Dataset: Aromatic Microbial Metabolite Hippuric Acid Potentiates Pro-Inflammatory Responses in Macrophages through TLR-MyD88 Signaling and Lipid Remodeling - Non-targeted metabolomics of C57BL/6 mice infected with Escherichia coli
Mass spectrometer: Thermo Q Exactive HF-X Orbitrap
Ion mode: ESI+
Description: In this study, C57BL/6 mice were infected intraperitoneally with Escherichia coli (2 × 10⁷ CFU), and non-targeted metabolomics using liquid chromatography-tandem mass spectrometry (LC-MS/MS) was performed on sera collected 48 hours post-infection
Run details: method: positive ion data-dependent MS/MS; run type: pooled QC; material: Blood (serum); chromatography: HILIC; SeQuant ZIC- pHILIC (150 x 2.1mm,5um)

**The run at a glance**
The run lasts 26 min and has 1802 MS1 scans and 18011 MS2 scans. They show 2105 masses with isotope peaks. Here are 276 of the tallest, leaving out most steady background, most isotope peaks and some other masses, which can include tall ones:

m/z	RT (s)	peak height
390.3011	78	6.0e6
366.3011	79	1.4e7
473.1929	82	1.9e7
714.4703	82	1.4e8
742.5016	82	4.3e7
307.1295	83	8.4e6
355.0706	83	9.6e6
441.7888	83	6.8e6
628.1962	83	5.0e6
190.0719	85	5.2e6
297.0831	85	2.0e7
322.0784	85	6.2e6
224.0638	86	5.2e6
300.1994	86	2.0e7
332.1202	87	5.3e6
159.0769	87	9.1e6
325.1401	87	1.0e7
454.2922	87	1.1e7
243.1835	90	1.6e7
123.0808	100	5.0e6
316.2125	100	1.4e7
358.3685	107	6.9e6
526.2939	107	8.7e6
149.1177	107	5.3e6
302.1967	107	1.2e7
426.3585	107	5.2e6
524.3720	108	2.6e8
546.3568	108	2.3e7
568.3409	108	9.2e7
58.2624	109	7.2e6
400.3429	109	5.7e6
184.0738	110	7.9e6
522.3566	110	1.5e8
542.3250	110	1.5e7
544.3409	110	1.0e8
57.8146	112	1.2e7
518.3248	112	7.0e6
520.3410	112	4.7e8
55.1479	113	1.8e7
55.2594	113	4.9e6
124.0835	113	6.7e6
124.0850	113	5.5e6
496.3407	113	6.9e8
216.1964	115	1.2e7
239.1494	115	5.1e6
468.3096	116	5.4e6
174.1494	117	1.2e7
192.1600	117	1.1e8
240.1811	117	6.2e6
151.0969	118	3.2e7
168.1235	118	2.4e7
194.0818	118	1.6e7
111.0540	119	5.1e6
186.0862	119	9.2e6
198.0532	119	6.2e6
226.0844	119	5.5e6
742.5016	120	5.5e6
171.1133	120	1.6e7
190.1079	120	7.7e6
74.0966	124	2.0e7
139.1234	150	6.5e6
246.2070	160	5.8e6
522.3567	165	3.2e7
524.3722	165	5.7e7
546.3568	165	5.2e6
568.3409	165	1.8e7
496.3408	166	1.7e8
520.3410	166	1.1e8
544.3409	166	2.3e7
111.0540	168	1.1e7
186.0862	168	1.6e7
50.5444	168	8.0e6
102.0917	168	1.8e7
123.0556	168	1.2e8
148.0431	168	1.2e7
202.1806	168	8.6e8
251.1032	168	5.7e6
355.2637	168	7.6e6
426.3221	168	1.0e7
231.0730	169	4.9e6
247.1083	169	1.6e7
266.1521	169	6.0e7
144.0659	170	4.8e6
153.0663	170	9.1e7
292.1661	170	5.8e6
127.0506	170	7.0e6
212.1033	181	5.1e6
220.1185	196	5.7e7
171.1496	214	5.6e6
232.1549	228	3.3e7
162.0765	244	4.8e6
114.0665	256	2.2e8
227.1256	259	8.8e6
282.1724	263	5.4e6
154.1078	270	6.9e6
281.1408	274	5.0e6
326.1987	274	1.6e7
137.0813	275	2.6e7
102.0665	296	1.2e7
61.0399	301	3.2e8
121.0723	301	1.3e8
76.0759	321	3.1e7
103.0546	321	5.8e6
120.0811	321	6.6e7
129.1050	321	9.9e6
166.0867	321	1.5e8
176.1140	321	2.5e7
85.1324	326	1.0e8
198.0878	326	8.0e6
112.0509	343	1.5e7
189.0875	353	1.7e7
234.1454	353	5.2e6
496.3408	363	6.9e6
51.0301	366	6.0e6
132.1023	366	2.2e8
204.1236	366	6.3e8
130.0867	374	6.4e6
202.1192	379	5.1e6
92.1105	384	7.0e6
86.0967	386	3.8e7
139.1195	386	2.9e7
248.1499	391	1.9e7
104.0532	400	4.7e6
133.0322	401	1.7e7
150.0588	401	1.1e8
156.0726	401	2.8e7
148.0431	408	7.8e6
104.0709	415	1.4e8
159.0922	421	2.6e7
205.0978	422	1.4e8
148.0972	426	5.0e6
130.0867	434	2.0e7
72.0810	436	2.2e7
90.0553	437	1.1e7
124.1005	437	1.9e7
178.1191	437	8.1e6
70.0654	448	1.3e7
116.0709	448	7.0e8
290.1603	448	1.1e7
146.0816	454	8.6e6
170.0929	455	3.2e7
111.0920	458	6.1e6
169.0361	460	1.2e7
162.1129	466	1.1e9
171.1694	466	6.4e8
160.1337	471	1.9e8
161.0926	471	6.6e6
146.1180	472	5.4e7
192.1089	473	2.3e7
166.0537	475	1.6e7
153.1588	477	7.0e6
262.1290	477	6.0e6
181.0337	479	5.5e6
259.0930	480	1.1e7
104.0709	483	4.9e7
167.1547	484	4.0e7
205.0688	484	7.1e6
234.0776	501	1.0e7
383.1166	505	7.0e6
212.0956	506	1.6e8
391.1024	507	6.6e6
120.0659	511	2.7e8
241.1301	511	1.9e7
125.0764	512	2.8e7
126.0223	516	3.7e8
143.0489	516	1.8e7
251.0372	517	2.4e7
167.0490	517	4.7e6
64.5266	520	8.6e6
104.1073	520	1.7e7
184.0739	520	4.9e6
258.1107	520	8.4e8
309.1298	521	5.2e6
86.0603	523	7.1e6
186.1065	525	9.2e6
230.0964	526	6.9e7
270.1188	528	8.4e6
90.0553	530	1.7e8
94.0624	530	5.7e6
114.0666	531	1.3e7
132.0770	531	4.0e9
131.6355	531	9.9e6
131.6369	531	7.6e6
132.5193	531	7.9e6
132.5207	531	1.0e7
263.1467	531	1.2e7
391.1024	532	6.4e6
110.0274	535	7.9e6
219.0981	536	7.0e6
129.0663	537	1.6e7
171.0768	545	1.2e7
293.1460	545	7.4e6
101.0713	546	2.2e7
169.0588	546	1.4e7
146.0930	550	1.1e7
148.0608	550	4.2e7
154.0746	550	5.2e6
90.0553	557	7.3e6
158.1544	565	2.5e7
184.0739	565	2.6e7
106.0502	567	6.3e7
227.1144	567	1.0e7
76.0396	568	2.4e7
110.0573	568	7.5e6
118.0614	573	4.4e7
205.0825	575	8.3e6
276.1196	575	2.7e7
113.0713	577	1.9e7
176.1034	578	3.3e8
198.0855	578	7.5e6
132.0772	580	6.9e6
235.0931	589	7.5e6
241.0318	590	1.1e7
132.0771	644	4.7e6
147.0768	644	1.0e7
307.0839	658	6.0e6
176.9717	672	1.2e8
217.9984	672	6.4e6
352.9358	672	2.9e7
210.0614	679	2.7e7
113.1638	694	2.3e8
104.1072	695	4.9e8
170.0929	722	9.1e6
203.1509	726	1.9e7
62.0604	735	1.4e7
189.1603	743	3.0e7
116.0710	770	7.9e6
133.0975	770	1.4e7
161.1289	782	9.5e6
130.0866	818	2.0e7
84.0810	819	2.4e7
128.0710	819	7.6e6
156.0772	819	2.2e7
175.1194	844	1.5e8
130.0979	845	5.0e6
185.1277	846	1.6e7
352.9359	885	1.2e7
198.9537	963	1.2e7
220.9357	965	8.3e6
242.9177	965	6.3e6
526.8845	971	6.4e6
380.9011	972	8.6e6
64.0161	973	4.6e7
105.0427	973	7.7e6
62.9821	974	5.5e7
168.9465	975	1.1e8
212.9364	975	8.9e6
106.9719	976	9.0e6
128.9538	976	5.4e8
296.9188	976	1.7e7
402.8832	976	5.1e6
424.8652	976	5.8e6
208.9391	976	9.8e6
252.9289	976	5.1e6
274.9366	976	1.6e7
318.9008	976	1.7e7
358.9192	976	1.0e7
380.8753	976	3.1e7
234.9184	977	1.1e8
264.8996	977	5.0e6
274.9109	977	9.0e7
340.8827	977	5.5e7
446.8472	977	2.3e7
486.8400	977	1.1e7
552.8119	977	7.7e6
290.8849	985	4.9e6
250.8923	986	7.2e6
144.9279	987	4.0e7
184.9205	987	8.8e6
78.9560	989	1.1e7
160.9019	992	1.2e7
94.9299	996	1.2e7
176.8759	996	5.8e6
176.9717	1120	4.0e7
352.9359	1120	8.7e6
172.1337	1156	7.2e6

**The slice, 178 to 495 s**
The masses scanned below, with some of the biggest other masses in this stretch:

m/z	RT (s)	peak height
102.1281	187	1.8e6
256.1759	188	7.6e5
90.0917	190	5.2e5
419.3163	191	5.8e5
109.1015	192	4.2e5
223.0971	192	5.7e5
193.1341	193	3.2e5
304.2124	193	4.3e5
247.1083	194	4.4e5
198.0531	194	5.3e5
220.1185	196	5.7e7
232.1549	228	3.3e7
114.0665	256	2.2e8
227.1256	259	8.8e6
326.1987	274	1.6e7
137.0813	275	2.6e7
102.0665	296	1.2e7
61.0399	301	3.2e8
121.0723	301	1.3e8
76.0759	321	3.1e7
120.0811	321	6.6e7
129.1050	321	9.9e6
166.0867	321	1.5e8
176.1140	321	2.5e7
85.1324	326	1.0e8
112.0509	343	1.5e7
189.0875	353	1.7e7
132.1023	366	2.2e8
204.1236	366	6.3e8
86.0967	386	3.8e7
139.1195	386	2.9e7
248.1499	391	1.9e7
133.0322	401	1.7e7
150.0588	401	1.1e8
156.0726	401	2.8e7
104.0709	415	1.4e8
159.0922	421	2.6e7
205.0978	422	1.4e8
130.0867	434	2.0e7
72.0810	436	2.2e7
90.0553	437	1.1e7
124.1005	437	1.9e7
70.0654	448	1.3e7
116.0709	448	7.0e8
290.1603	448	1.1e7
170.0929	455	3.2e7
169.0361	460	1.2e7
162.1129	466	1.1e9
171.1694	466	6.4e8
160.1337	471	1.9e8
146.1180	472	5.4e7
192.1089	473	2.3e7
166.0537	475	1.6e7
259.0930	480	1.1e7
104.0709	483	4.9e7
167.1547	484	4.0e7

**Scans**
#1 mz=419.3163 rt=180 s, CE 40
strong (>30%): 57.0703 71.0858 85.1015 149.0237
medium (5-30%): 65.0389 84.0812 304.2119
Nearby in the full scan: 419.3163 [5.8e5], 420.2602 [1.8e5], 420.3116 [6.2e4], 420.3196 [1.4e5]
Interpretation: The ion is C26H43O4+. Class: Benzene and substituted derivatives.
Fragment ions:
149.0237: C8H5O3+
85.1015: C6H13+
71.0858: C5H11+
65.0389: C5H5+
57.0703: C4H9+

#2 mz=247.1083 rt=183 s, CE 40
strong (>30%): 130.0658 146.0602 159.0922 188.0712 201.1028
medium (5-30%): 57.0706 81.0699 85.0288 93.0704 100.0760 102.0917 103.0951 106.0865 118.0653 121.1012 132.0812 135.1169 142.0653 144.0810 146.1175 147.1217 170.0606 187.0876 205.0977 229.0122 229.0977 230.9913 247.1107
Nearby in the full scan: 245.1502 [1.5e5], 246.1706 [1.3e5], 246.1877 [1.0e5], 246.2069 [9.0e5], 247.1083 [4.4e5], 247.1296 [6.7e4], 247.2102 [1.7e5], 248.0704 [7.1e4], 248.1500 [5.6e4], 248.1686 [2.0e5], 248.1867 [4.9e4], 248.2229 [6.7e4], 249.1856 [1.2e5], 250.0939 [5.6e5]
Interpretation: Level 3: C13H14N2O3 | [M+H]+ | N-Acetyltryptophan or isomer | CC(=O)NC(Cc1c[nH]c2ccccc12)C(=O)O. Compound class: Carboxylic acids and derivatives.
Fragment ions:
247.1107: precursor
229.0977: C13H13N2O2+
205.0977: C11H13N2O2+
201.1028: C12H13N2O+
188.0712: C11H10NO2+
187.0876: C11H11N2O+
170.0606: C11H8NO+
159.0922: C10H11N2+
146.0602: C9H8NO+
144.0810: C10H10N+
142.0653: C10H8N+
132.0812: C9H10N+
130.0658: C9H8N+
118.0653: C8H8N+

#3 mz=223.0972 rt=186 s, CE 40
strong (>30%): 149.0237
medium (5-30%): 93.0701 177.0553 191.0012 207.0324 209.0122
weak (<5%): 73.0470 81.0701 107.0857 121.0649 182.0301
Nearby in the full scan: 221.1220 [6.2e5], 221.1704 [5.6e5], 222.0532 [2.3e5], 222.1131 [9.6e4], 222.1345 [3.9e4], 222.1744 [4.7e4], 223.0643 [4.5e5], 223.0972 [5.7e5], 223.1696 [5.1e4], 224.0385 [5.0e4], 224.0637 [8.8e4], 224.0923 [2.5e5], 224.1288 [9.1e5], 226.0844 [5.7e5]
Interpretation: [M+H]+ of C12H14O4, probably Diethyl phthalate, CCOC(=O)c1ccccc1C(=O)OCC. Class: Benzene and substituted derivatives.
Fragment ions:
177.0553: C10H9O3+
149.0237: C8H5O3+
107.0857: C8H11+
93.0701: C7H9+
Ranked candidates for C12H14O4 [M+H]+:
Diethyl phthalate, CCOC(=O)c1ccccc1C(=O)OCC 0.79
2,2-diethoxy-1-benzofuran-3-one, CCOC1(OCC)Oc2ccccc2C1=O 0.03
not listed 0.18

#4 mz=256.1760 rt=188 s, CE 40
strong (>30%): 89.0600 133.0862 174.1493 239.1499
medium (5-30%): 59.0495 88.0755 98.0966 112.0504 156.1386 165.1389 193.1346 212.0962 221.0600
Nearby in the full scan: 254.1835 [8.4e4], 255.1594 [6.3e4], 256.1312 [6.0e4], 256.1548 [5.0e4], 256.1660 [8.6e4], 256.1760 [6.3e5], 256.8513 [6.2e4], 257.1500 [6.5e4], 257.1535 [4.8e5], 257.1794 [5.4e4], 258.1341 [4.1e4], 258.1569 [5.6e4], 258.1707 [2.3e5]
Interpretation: The ion is C10H26NO6+.
Fragment ions:
239.1499: C10H23O6+
174.1493: C9H20NO2+
156.1386: C9H18NO+
133.0862: C6H13O3+
89.0600: C4H9O2+
59.0495: C3H7O+

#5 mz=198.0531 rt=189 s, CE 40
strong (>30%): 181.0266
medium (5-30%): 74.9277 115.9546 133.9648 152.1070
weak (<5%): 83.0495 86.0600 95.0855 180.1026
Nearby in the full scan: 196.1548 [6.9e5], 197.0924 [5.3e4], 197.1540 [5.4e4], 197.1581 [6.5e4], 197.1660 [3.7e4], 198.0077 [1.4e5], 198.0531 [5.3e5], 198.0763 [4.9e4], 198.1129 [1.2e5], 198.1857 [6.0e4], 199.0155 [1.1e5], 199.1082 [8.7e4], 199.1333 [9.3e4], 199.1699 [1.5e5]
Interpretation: The ion is C5H13NO5P+. Another ion of the same compound would help confirm this.
Fragment ions:
181.0266: C5H10O5P+
83.0495: C5H7O+

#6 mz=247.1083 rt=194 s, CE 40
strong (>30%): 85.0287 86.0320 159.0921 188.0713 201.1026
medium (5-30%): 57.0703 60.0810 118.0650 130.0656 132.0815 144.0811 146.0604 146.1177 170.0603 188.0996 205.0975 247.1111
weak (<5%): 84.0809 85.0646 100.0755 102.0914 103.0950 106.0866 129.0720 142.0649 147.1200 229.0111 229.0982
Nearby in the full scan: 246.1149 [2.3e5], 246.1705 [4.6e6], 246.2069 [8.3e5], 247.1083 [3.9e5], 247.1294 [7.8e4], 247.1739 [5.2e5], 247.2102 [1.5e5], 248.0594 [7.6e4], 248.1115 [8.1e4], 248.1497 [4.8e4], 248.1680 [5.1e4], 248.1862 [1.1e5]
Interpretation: Ion C13H15N2O3+, likely [M+H]+ of C13H14N2O3; structure open.
Fragment ions:
247.1111: precursor
229.0982: C13H13N2O2+
205.0975: C11H13N2O2+
201.1026: C12H13N2O+
188.0713: C11H10NO2+
170.0603: C11H8NO+
159.0921: C10H11N2+
146.0604: C9H8NO+
144.0811: C10H10N+
132.0815: C9H10N+
130.0656: C9H8N+
118.0650: C8H8N+
85.0287: C4H5O2+
84.0809: C5H10N+
60.0810: C3H10N+
57.0703: C4H9+
Ranked candidates for C13H14N2O3 [M+H]+:
N-Acetyltryptophan, CC(=O)NC(Cc1c[nH]c2ccccc12)C(=O)O 0.19
not listed 0.81

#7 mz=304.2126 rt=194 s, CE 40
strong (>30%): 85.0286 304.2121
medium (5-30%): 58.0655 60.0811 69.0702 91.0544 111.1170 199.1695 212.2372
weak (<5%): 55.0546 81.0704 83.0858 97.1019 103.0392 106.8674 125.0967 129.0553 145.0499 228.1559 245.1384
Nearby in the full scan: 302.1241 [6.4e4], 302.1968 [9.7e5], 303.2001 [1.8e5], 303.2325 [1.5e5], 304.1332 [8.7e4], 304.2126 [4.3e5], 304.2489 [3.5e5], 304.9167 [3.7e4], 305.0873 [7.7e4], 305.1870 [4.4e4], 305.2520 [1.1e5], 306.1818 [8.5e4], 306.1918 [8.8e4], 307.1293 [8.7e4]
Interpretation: Candidate ion formulas, none certain: C15H30NO5+ 0.92. If C15H30NO5+: assigned ions: 199.1695 C12H23O2+, 145.0499 C6H9O4+, 125.0967 C8H13O+, 111.1170 C8H15+, 91.0544 C7H7+, 85.0286 C4H5O2+, 69.0702 C5H9+, 60.0811 C3H10N+, 58.0655 C3H8N+, 55.0546 C4H7+. The spectrum may be mixed.

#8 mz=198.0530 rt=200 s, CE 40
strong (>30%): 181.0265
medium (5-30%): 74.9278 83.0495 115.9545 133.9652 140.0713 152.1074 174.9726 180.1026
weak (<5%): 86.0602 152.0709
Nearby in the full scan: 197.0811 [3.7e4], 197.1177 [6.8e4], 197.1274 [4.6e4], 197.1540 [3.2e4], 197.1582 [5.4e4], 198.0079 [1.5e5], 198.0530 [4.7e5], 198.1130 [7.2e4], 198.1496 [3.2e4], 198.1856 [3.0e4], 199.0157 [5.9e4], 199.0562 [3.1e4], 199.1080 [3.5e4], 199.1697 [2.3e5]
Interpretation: The ion is C5H13NO5P+. Another ion of the same compound would help confirm this.
Fragment ions:
181.0265: C5H10O5P+
83.0495: C5H7O+

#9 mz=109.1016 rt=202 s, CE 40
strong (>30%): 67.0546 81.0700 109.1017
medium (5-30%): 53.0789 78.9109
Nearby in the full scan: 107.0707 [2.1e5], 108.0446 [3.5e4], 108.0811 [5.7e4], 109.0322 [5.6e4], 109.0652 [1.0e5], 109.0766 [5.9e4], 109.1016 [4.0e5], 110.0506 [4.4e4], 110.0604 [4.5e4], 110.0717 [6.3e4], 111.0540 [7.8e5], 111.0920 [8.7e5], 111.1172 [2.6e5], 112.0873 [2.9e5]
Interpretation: The ion is C8H13+.
Fragment ions:
109.1017: precursor
81.0700: C6H9+
67.0546: C5H7+
Ranked candidates for C8H14O [M+H-H2O]+:
sulcatone, CC(=O)CCC=C(C)C 0.13
not listed 0.87

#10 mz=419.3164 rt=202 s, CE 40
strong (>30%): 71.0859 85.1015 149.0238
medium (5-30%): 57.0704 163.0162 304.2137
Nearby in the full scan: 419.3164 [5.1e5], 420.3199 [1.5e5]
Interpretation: The ion is C26H43O4+. Class: Benzene and substituted derivatives.
Fragment ions:
149.0238: C8H5O3+
85.1015: C6H13+
71.0859: C5H11+
57.0704: C4H9+

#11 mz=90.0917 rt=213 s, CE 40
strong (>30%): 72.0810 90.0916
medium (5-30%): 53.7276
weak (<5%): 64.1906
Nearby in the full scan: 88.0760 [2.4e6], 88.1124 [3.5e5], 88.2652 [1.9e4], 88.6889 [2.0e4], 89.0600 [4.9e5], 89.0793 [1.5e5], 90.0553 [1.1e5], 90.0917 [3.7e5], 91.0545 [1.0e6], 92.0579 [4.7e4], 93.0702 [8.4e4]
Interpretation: Ion C4H12NO+, likely [M+H]+ of C4H11NO; structure open. Class: Organonitrogen compounds. This scan alone may not settle the call.
Fragment ions:
90.0916: precursor
72.0810: C4H10N+
Ranked candidates for C4H11NO [M+H]+:
Dimethylethanolamine, CN(C)CCO 0.37
2-(ethylamino)ethanol, CCNCCO 0.08
propan-2-yloxymethanamine, CC(C)OCN 0.03
not listed 0.52

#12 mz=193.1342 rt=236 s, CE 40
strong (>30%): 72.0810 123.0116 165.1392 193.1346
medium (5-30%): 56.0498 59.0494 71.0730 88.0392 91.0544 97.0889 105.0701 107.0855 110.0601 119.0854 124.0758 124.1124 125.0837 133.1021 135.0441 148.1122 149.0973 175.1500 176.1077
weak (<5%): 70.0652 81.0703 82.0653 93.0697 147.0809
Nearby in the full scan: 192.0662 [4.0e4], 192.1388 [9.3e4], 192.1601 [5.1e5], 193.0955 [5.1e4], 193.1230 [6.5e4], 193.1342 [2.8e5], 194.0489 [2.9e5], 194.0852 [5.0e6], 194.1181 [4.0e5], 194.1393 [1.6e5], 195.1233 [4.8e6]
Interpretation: Neutral losses: NH3 to 176.1077, CO to 165.1392, CH3NO to 148.1122. Low-mass fragments fit 165.1392 C10H17N2+, 148.1122 C10H14N+, 133.1021 C10H13+, 124.1124 C8H14N+, 124.0758 C7H10NO+, 119.0854 C9H11+, 110.0601 C6H8NO+, 107.0855 C8H11+, 105.0701 C8H9+, 93.0697 C7H9+, 91.0544 C7H7+, 82.0653 C5H8N+, 81.0703 C6H9+, 72.0810 C4H10N+, 70.0652 C4H8N+, 59.0494 C3H7O+, 56.0498 C3H6N+.

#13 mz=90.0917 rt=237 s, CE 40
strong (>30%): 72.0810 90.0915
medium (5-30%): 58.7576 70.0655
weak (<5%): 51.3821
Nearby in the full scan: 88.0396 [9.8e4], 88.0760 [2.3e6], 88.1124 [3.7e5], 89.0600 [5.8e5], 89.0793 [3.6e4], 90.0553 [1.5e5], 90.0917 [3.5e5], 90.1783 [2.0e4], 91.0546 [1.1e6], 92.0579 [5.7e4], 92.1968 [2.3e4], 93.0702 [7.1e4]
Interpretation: Tentatively Dimethylethanolamine, CN(C)CCO or a related isomer (C4H11NO, [M+H]+). Class: Organonitrogen compounds.
Fragment ions:
90.0915: precursor
72.0810: C4H10N+
Ranked candidates for C4H11NO [M+H]+:
Dimethylethanolamine, CN(C)CCO 0.45
not listed 0.55

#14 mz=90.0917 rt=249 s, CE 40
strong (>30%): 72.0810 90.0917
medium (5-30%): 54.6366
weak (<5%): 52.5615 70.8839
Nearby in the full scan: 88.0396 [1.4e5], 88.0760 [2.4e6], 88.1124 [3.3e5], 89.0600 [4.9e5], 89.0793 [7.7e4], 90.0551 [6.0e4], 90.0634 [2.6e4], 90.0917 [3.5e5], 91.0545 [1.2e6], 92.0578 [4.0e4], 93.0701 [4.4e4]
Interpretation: Tentatively Dimethylethanolamine, CN(C)CCO or a related isomer (C4H11NO, [M+H]+). Class: Organonitrogen compounds.
Fragment ions:
90.0917: precursor
72.0810: C4H10N+
Ranked candidates for C4H11NO [M+H]+:
Dimethylethanolamine, CN(C)CCO 0.45
not listed 0.55

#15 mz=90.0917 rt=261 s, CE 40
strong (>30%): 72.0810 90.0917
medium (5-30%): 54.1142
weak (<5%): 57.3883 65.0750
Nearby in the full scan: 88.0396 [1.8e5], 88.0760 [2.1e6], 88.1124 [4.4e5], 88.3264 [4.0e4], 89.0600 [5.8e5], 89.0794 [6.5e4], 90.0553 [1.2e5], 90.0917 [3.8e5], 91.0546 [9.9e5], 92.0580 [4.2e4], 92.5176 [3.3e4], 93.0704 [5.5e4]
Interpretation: Ion C4H12NO+, likely [M+H]+ of C4H11NO; structure open. This scan alone may not settle the call.
Fragment ions:
90.0917: precursor
72.0810: C4H10N+
Ranked candidates for C4H11NO [M+H]+:
Dimethylethanolamine, CN(C)CCO 0.37
2-(ethylamino)ethanol, CCNCCO 0.07
N-methylpropan-1-amine oxide, CCC[NH+](C)[O-] 0.06
not listed 0.50

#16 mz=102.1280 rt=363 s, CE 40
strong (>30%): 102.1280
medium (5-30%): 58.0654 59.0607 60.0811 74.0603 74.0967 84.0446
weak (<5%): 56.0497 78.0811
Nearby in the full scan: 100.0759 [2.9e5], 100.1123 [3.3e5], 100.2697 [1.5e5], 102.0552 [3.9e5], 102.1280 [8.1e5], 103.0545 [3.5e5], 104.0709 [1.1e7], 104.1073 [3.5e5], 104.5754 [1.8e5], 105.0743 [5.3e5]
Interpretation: The ion is C6H16N+. Class: Organonitrogen compounds.
Fragment ions:
102.1280: precursor
74.0967: C4H12N+
60.0811: C3H10N+
58.0654: C3H8N+

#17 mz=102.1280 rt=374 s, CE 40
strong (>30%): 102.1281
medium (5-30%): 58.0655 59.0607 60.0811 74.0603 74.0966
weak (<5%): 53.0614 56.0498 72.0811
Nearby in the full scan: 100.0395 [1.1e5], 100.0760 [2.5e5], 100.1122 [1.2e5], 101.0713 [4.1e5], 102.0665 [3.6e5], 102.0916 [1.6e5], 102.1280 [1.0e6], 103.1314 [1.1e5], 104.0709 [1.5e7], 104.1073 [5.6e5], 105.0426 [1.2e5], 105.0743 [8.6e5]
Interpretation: The ion is C6H16N+. Class: Organonitrogen compounds.
Fragment ions:
102.1281: precursor
74.0966: C4H12N+
72.0811: C4H10N+
60.0811: C3H10N+
58.0655: C3H8N+

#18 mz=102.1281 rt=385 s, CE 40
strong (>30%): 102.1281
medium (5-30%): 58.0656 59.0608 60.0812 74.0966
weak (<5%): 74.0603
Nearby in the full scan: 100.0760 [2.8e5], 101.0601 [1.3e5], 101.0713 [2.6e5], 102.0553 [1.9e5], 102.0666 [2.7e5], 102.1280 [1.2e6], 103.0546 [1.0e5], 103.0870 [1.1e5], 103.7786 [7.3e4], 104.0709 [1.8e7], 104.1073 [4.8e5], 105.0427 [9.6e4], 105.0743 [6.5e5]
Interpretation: The ion is C6H16N+. Class: Organonitrogen compounds.
Fragment ions:
102.1281: precursor
74.0966: C4H12N+
60.0812: C3H10N+
58.0656: C3H8N+

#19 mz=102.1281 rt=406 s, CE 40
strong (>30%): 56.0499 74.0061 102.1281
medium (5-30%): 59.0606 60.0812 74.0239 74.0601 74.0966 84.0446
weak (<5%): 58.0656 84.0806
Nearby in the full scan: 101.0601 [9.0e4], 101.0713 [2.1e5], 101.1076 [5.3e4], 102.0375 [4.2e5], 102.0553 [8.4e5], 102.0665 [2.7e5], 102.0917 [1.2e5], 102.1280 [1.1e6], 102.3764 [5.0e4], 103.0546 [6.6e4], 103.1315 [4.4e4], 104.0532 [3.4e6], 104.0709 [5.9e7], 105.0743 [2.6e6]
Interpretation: Best ion formula, uncertain: C6H16N+. The spectrum may be mixed.

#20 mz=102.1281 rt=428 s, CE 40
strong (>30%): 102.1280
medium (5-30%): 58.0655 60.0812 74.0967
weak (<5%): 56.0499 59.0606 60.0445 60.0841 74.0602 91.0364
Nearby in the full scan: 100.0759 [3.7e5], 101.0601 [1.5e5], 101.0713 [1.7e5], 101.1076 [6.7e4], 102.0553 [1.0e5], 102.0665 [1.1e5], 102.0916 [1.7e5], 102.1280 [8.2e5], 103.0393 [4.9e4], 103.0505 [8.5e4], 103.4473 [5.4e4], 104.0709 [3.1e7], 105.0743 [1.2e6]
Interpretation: The ion is C6H16N+. Class: Organonitrogen compounds.
Fragment ions:
102.1280: precursor
74.0967: C4H12N+
60.0812: C3H10N+
58.0655: C3H8N+

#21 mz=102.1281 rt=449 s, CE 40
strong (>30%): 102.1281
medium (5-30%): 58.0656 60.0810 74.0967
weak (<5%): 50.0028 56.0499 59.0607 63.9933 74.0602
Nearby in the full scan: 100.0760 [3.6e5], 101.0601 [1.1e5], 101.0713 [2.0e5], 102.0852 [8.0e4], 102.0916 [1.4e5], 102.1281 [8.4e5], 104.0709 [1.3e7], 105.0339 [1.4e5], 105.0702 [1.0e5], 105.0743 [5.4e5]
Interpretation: The ion is C6H16N+. Class: Organonitrogen compounds.
Fragment ions:
102.1281: precursor
74.0967: C4H12N+
60.0810: C3H10N+
58.0656: C3H8N+

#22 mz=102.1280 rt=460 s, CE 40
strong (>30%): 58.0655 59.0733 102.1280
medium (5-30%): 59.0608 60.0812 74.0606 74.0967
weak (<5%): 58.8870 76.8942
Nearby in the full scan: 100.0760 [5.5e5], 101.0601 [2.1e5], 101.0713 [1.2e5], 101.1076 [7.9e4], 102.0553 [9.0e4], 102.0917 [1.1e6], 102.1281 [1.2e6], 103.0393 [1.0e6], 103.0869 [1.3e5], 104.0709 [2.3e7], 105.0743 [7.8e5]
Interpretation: Ion C6H16N+, likely [M+H]+ of C6H15N; structure open. Class: Organonitrogen compounds.
Fragment ions:
102.1280: precursor
74.0967: C4H12N+
60.0812: C3H10N+
58.0655: C3H8N+
Ranked candidates:
trimethyl(propyl)azanium, CCC[N+](C)(C)C as [M]+ 0.11
Triethylamine, CCN(CC)CC as [M+H]+ 0.05
not listed 0.84

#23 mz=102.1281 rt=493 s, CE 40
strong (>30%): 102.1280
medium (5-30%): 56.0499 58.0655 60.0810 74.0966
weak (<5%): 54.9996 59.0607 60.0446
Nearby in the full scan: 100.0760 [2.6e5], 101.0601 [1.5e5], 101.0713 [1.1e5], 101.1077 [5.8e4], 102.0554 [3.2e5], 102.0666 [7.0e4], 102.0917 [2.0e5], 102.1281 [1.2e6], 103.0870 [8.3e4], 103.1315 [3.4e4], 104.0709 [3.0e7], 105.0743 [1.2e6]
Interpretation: The ion is C6H16N+. Class: Organonitrogen compounds.
Fragment ions:
102.1280: precursor
74.0966: C4H12N+
60.0810: C3H10N+
58.0655: C3H8N+

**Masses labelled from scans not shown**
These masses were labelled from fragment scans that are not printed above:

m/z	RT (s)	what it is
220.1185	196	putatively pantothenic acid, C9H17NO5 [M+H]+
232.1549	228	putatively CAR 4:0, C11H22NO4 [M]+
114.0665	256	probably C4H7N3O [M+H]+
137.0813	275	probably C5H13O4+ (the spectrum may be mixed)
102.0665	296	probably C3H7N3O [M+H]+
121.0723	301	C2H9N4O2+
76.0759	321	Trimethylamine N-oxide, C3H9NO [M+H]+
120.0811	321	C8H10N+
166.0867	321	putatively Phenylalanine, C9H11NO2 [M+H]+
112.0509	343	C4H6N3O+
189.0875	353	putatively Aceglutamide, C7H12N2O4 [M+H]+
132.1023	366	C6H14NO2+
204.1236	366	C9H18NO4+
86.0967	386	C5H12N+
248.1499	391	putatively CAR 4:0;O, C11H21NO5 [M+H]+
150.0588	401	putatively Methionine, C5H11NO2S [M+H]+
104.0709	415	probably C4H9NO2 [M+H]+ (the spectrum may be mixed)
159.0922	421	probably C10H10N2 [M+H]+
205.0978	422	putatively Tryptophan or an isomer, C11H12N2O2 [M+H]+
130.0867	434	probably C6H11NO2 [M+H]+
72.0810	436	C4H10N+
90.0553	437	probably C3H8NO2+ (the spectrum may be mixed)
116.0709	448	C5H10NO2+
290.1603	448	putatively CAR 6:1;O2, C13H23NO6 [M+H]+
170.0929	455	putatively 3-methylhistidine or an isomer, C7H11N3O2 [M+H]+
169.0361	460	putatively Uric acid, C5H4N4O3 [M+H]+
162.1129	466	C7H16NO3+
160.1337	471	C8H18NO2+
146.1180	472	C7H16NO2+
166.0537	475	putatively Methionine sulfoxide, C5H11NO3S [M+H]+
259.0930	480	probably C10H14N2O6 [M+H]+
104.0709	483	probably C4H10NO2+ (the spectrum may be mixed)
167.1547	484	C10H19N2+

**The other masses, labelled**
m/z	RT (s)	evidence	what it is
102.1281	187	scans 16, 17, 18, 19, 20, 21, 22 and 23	probably C6H15N [M+H]+
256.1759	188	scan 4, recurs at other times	C10H26NO6+ (perhaps background, or a peak's tail)
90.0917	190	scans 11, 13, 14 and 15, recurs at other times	tentatively Dimethylethanolamine or an isomer, C4H11NO [M+H]+ (perhaps background, or a peak's tail)
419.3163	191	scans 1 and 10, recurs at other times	C26H43O4+ (perhaps background, or a peak's tail)
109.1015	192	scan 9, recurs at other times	C8H13+ (perhaps background, or a peak's tail)
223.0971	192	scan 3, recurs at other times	likely Diethyl phthalate, C12H14O4 [M+H]+, usually a lab contaminant (perhaps background, or a peak's tail)
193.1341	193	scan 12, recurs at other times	no label (perhaps background, or a peak's tail)
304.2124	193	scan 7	no label
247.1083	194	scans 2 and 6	tentatively N-Acetyltryptophan or an isomer, C13H14N2O3 [M+H]+
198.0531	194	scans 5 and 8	probably C5H13NO5P+
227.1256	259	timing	probably [2M+H]+ of the molecule that gives 114.0665 (C4H7N3O)
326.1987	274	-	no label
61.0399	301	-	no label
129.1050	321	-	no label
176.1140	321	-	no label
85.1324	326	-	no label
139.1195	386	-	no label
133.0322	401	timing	probably [M+H-NH3]+ of the molecule that gives 150.0588 (putatively Methionine)
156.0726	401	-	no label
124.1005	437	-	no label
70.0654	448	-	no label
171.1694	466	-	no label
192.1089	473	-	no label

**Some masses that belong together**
- At 256 s, 2 masses probably come from one molecule, C4H7N3O: 114.0665 [M+H]+ and 227.1256 [2M+H]+.
- At 401 s, 2 masses probably come from one molecule, putatively Methionine (C5H11NO2S): 150.0588 [M+H]+ and 133.0322 [M+H-NH3]+.